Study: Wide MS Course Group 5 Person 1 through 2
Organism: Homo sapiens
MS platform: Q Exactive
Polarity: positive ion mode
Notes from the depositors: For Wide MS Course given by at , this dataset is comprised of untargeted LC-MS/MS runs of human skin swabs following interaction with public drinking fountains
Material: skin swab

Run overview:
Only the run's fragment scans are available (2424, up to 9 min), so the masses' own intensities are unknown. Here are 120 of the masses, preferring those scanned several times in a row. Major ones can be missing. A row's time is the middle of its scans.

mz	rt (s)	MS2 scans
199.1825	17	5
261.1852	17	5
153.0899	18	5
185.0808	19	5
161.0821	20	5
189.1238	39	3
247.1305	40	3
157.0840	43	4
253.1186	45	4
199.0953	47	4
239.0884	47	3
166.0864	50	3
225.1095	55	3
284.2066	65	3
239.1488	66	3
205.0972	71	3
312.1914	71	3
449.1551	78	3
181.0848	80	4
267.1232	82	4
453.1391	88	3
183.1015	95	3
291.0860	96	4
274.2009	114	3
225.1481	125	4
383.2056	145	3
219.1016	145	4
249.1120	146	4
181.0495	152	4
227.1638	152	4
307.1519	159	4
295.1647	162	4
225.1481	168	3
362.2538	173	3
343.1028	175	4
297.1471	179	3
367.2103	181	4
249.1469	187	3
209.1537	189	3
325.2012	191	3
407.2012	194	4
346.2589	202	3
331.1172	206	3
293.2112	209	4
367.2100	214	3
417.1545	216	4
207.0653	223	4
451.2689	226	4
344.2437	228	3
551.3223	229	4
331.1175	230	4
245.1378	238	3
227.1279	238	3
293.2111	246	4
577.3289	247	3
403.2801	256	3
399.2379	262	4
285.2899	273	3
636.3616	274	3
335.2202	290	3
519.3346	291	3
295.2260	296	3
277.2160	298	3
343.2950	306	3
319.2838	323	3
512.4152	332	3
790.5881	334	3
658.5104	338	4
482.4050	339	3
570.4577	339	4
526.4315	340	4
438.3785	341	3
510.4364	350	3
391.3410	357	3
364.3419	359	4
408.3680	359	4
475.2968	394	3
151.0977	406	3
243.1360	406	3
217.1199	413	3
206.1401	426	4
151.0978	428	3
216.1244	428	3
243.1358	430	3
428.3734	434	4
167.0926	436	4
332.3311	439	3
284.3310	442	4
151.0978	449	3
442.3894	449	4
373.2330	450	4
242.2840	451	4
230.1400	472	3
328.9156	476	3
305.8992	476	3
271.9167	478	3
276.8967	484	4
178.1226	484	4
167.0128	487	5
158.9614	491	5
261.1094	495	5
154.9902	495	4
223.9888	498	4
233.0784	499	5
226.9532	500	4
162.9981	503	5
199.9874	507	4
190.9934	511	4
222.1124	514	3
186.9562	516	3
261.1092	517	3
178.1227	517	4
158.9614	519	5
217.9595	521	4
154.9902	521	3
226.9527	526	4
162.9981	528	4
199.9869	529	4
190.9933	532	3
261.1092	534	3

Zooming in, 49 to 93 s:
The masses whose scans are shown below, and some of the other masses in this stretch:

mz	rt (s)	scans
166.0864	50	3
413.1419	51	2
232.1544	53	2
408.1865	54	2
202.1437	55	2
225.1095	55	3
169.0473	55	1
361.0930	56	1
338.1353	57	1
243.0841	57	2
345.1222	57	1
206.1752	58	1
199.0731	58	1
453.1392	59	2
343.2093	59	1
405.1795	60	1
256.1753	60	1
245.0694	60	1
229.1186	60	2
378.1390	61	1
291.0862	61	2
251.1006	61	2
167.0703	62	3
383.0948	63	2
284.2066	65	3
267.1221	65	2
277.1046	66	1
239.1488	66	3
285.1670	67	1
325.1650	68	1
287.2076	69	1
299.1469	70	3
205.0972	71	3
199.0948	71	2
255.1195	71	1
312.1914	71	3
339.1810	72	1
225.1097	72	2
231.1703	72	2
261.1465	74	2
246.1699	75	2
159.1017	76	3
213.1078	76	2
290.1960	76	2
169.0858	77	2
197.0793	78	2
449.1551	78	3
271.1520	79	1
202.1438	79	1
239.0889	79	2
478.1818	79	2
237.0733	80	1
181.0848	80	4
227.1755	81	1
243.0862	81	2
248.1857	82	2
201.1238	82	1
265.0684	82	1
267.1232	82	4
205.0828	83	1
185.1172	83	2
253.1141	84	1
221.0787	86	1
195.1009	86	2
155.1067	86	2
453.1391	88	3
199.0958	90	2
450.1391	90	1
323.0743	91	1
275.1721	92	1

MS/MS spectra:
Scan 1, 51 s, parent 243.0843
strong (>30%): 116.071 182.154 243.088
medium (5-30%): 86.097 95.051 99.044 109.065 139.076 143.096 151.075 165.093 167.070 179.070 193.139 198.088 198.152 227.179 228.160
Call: By mass alone: 99.044 C5H7O2+.

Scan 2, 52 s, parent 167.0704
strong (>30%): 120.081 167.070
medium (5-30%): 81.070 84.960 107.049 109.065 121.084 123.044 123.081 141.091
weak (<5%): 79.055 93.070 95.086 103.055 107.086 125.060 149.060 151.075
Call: By mass alone: 123.044 C7H7O2+, 109.065 C7H9O+, 107.049 C7H7O+, 81.070 C6H9+.

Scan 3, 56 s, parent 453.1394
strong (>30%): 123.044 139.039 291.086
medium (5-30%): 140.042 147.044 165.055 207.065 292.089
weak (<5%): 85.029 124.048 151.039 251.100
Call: Losses from the precursor: C6H10O5 to 291.086. Assigned product ions: 291.086 C15H15O6+, 139.039 C7H7O3+, 123.044 C7H7O2+. Tentatively Catechin 7-O-glucopyranoside, OCC1OC(Oc2cc(O)c3c(c2)OC(c2ccc(O)c(O)c2)C(O)C3)C(O)C(O)C1O or a related isomer (C21H24O11, [M+H]+). (p = 0.50) Likely class: Flavonoids.

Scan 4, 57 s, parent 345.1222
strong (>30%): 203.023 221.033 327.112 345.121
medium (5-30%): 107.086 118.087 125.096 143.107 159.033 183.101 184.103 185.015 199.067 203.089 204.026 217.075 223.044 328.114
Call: Losses from the precursor: H2O to 327.112. By mass alone: 143.107 C8H15O2+, 125.096 C8H13O+, 118.087 C5H12NO2+, 107.086 C8H11+. Tentative formulas, best first: C13H21N4O5S+, score 0.11.

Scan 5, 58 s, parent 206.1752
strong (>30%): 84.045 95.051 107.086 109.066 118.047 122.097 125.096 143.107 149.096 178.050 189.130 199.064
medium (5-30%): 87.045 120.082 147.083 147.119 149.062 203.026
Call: Ion formula probably C10H24NO3+. Much of the strong signal is not assigned to this ion.

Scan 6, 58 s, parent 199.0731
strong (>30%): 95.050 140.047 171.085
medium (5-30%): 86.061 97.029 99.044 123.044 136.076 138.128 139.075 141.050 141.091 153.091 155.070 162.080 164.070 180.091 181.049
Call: By mass alone: 155.070 C8H11O3+, 136.076 C8H10NO+, 123.044 C7H7O2+, 95.050 C6H7O+, 86.061 C4H8NO+.

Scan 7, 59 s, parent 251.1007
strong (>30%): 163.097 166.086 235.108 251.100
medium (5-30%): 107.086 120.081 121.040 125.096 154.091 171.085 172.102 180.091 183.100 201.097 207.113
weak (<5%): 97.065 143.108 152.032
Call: By mass alone: 125.096 C8H13O+, 120.081 C8H10N+, 97.065 C6H9O+. Possible markers: 120.081 (phenylalanine immonium).

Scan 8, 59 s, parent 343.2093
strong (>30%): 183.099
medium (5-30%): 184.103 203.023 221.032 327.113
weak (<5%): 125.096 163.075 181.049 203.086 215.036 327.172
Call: Ion formula probably C16H32NaO6+. (p = 0.85)

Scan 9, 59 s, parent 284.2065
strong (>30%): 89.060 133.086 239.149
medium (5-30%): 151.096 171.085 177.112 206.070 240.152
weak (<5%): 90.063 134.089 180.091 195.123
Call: Losses from the precursor: C2H7N to 239.149. Assigned product ions: 239.149 C10H23O6+, 151.096 C6H15O4+, 133.086 C6H13O3+, 89.060 C4H9O2+. Tentatively 3,6,9,12,15-Pentaoxaheptadecan-1-ol, CCOCCOCCOCCOCCOCCO (C12H26O6, [M+NH4]+). (p = 0.54). Likely class: Organooxygen compounds.
Ranked candidates for C12H26O6 [M+NH4]+:
3,6,9,12,15-Pentaoxaheptadecan-1-ol, CCOCCOCCOCCOCCOCCO: 54%
not listed: 46%

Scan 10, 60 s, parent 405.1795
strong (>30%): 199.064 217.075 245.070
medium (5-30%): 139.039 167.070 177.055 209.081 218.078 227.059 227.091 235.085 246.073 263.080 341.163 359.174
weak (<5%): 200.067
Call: By mass alone: 139.039 C7H7O3+. Tentative formulas, best first: C16H29N4O6S+, score 0.14.

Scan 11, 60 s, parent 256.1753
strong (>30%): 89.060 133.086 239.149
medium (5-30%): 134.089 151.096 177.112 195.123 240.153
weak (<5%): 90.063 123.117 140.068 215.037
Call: Losses from the precursor: NH3 to 239.149. [M+NH4]+ of C10H22O6, probably pentaethylene glycol, OCCOCCOCCOCCOCCO. (p = 0.89). Likely class: Organooxygen compounds.
Ranked candidates for C10H22O6 [M+NH4]+:
pentaethylene glycol, OCCOCCOCCOCCOCCO: 89%
not listed: 11%

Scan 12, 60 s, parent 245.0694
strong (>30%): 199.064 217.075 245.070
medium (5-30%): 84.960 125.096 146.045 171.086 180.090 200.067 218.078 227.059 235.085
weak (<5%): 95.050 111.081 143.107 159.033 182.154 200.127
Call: Likely metal adduct ion. (p = 0.85)

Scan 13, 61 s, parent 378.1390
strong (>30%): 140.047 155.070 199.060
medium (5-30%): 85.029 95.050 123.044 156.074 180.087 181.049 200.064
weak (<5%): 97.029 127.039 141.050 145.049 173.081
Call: Glucosyringic acid, COc1cc(C(=O)O)cc(OC)c1OC1OC(CO)C(O)C(O)C1O or a close isomer (C15H20O10, [M+NH4]+). (p = 0.94). Likely class: Tannins.
Ranked candidates for C15H20O10 [M+NH4]+:
Glucosyringic acid, COc1cc(C(=O)O)cc(OC)c1OC1OC(CO)C(O)C(O)C1O: 40%
Benzoic acid + 1O, 2MeO, O-Hex, COc1cc(C(=O)OC2OC(CO)C(O)C(O)C2O)cc(OC)c1O: 12%
not listed: 48%

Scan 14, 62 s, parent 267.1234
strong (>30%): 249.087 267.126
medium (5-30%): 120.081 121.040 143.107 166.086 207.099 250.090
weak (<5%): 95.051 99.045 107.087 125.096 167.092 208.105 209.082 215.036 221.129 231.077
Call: By mass alone: 143.107 C8H15O2+, 125.096 C8H13O+, 120.081 C8H10N+. Possible markers: 120.081 (phenylalanine immonium).

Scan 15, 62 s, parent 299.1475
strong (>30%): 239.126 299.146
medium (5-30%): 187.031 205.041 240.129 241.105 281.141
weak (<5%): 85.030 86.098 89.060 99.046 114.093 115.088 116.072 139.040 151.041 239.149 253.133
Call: Losses from the precursor: C2H4O2 to 239.126. Ion formula probably C11H19N6O4+. This scan alone may not settle the call.

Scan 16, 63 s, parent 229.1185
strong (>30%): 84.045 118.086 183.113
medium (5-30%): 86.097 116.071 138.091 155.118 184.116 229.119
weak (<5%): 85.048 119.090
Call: The precursor loses CH2O2 (formic acid (or H2O + CO)) to 183.113. Tentative: Pyroglutamylvaline (C10H16N2O4, [M+H]+), CC(C)C(NC(=O)C1CCC(=O)N1)C(=O)O, or a close isomer. (Organic acids and derivatives > Carboxylic acids and derivatives)

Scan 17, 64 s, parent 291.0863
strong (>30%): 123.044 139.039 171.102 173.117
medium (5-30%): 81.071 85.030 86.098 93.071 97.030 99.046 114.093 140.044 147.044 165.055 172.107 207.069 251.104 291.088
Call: Composition C15H15O6+; not identified further. This scan alone may not settle the call.

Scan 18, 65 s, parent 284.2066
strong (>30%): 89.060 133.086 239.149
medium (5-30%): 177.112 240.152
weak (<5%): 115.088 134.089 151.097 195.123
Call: Losses from the precursor: C2H7N to 239.149. Tentatively 3,6,9,12,15-Pentaoxaheptadecan-1-ol, CCOCCOCCOCCOCCOCCO (C12H26O6, [M+NH4]+). (p = 0.54). Likely class: Organooxygen compounds.
Ranked candidates for C12H26O6 [M+NH4]+:
3,6,9,12,15-Pentaoxaheptadecan-1-ol, CCOCCOCCOCCOCCOCCO: 54%
not listed: 46%

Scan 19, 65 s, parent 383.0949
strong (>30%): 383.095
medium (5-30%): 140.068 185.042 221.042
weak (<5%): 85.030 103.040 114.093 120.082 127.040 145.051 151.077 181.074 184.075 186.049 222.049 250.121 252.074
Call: Comes out with scan 13, and together they fit one molecule, C15H20O10, as [M+NH4]+ there and [M+Na]+ here. Going by this scan only: Losses from the precursor: C6H10O5 to 221.042. By mass alone: 145.051 C7H5N4+.

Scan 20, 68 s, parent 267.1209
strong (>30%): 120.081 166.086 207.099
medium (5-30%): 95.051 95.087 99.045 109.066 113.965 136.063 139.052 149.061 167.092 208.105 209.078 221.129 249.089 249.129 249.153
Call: Losses from the precursor: C2H4O2 to 207.099. By mass alone: 120.081 C8H10N+, 99.045 C5H7O2+. Possible markers: 120.081 (phenylalanine immonium).

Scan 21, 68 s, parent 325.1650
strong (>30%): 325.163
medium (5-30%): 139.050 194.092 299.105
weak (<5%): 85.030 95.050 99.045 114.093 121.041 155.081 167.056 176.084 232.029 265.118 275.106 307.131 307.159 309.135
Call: By mass alone: 139.050 C6H7N2O2+.

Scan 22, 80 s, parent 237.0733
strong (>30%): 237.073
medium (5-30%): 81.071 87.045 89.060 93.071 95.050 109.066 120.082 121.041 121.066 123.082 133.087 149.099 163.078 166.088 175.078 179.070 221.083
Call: By mass alone: 95.050 C6H7O+, 89.060 C4H9O2+. Possible markers: 89.060 (polyethylene glycol unit).

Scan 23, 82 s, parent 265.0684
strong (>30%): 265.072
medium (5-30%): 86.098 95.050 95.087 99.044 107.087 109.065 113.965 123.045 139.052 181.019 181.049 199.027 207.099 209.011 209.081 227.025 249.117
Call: By mass alone: 109.065 C7H9O+, 99.044 C5H7O2+.

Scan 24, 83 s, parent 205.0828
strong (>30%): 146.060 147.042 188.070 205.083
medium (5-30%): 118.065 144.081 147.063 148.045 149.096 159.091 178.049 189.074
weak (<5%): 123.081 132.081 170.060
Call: Ion formula probably C10H14NaO3+.

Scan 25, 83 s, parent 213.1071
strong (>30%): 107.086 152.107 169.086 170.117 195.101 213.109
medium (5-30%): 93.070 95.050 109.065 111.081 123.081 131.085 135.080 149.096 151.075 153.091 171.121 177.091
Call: By mass alone: 135.080 C9H11O+, 111.081 C7H11O+, 109.065 C7H9O+, 107.086 C8H11+, 93.070 C7H9+.

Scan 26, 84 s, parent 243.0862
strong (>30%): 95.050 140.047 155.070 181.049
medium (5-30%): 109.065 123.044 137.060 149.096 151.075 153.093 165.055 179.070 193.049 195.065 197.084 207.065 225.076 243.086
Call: Losses from the precursor: H2O to 225.076, 2 H2O to 207.065, CH2O2 + H2O to 179.070. Peaks explained: 207.065 C11H11O4+, 181.049 C9H9O4+, 155.070 C8H11O3+, 95.050 C6H7O+. Tentatively 2,3-dihydroxy-1-(4-hydroxy-3,5-dimethoxyphenyl)propan-1-one, COc1cc(C(=O)C(O)CO)cc(OC)c1O (C11H14O6, [M+H]+). (p = 0.60).
Ranked candidates for C11H14O6 [M+H]+:
2,3-dihydroxy-1-(4-hydroxy-3,5-dimethoxyphenyl)propan-1-one, COc1cc(C(=O)C(O)CO)cc(OC)c1O: 60%
methyl 2-hydroxy-2-(4-hydroxy-3,5-dimethoxyphenyl)acetate, COC(=O)C(O)c1cc(OC)c(O)c(OC)c1: 3%
not listed: 37%

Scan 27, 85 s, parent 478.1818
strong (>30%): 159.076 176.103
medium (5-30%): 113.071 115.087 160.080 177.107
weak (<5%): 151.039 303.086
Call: By mass alone: 159.076 C6H11N2O3+, 115.087 C5H11N2O+, 113.071 C5H9N2O+. Tentative formulas, best first: C22H28N3O9+, score 0.53. Top candidate: [M+H]+ of C22H27N3O9.

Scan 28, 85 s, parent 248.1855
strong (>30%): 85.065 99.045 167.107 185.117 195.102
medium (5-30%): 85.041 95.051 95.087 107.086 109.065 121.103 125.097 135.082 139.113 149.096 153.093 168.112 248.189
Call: Likely formula C12H22O4 ([M+NH4]+, ion C12H26NO4+). (p = 0.83)

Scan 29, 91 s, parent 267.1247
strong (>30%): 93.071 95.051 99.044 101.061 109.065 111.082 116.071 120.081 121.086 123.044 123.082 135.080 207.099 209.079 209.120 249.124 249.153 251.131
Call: By mass alone: 123.044 C7H7O2+, 121.086 C5H13O3+, 120.081 C8H10N+, 109.065 C7H9O+, 99.044 C5H7O2+. Possible markers: 120.081 (phenylalanine immonium).

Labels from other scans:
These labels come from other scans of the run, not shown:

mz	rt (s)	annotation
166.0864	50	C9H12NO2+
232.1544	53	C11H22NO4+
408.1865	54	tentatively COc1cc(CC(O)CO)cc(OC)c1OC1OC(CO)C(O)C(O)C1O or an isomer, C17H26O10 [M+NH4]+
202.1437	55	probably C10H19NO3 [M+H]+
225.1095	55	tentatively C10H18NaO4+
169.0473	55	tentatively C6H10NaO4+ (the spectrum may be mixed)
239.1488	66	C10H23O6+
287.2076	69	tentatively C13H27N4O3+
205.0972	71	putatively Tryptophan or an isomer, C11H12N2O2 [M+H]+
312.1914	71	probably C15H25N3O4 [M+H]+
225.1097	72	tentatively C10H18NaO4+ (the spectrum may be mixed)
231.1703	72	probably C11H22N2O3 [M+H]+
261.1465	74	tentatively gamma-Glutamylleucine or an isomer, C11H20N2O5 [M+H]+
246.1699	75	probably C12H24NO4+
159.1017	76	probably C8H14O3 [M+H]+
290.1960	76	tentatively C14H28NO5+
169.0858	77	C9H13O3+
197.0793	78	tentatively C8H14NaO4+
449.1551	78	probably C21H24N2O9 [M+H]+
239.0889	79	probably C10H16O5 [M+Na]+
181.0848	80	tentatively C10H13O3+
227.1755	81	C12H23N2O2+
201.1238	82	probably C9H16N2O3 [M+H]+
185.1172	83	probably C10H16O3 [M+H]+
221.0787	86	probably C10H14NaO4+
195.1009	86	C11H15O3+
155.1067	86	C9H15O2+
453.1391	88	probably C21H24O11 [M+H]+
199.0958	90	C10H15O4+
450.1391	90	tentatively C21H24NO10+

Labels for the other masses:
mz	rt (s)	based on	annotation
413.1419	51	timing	probably [M+Na]+ of the molecule that gives 408.1865 (tentatively COc1cc(CC(O)CO)cc(OC)c1OC1OC(CO)C(O)C(O)C1O or an isomer)
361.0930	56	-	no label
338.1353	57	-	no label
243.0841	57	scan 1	no label
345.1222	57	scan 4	no label
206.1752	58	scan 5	tentatively C10H24NO3+ (the spectrum may be mixed)
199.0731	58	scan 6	no label
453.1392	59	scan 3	tentatively Catechin 7-O-glucopyranoside or an isomer, C21H24O11 [M+H]+
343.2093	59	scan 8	tentatively C16H32NaO6+
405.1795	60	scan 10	no label
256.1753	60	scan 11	likely pentaethylene glycol, C10H22O6 [M+NH4]+, usually a lab contaminant
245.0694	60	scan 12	probably a metal adduct ion
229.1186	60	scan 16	tentatively Pyroglutamylvaline or an isomer, C10H16N2O4 [M+H]+
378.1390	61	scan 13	Glucosyringic acid or an isomer, C15H20O10 [M+NH4]+
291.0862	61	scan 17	probably C15H15O6+
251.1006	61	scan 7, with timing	probably [M+Na]+ of the molecule that gives 229.1186 (tentatively Pyroglutamylvaline or an isomer)
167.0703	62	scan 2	no label
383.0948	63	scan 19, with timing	probably [M+Na]+ of the molecule that gives 378.1390 (Glucosyringic acid or an isomer)
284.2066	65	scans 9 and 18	tentatively 3,6,9,12,15-Pentaoxaheptadecan-1-ol, C12H26O6 [M+NH4]+, usually a lab contaminant
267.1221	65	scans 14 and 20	no label
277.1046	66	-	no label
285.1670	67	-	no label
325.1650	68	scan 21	no label
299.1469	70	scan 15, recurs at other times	tentatively C11H19N6O4+ (perhaps background, or a peak's tail)
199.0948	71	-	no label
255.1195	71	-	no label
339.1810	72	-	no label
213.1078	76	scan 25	no label
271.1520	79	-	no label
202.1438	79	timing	probably [M+NH4]+ of the molecule that gives 185.1172 (C10H16O3)
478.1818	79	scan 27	no label
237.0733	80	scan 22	no label
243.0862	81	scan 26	tentatively 2,3-dihydroxy-1-(4-hydroxy-3,5-dimethoxyphenyl)propan-1-one, C11H14O6 [M+H]+
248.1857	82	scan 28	probably C12H22O4 [M+NH4]+
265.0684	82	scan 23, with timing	probably [M+Na]+ of the molecule that gives 243.0862 (C11H14O6)
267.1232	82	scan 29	no label
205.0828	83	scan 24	tentatively C10H14NaO3+
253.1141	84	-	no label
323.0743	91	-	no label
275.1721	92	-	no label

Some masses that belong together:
- At 54 s, 2 masses probably come from one molecule, tentatively COc1cc(CC(O)CO)cc(OC)c1OC1OC(CO)C(O)C(O)C1O or an isomer (C17H26O10): 408.1865 [M+NH4]+ and 413.1419 [M+Na]+.
- At 60 s, 2 masses probably come from one molecule, tentatively Pyroglutamylvaline or an isomer (C10H16N2O4): 229.1186 [M+H]+ and 251.1006 [M+Na]+.
- At 61 s, 2 masses probably come from one molecule, Glucosyringic acid or an isomer (C15H20O10): 378.1390 [M+NH4]+ and 383.0948 [M+Na]+.
- At 81 s, 2 masses probably come from one molecule, tentatively 2,3-dihydroxy-1-(4-hydroxy-3,5-dimethoxyphenyl)propan-1-one (C11H14O6): 243.0862 [M+H]+ and 265.0684 [M+Na]+.
- At 83 s, 2 masses probably come from one molecule, C10H16O3: 185.1172 [M+H]+ and 202.1438 [M+NH4]+.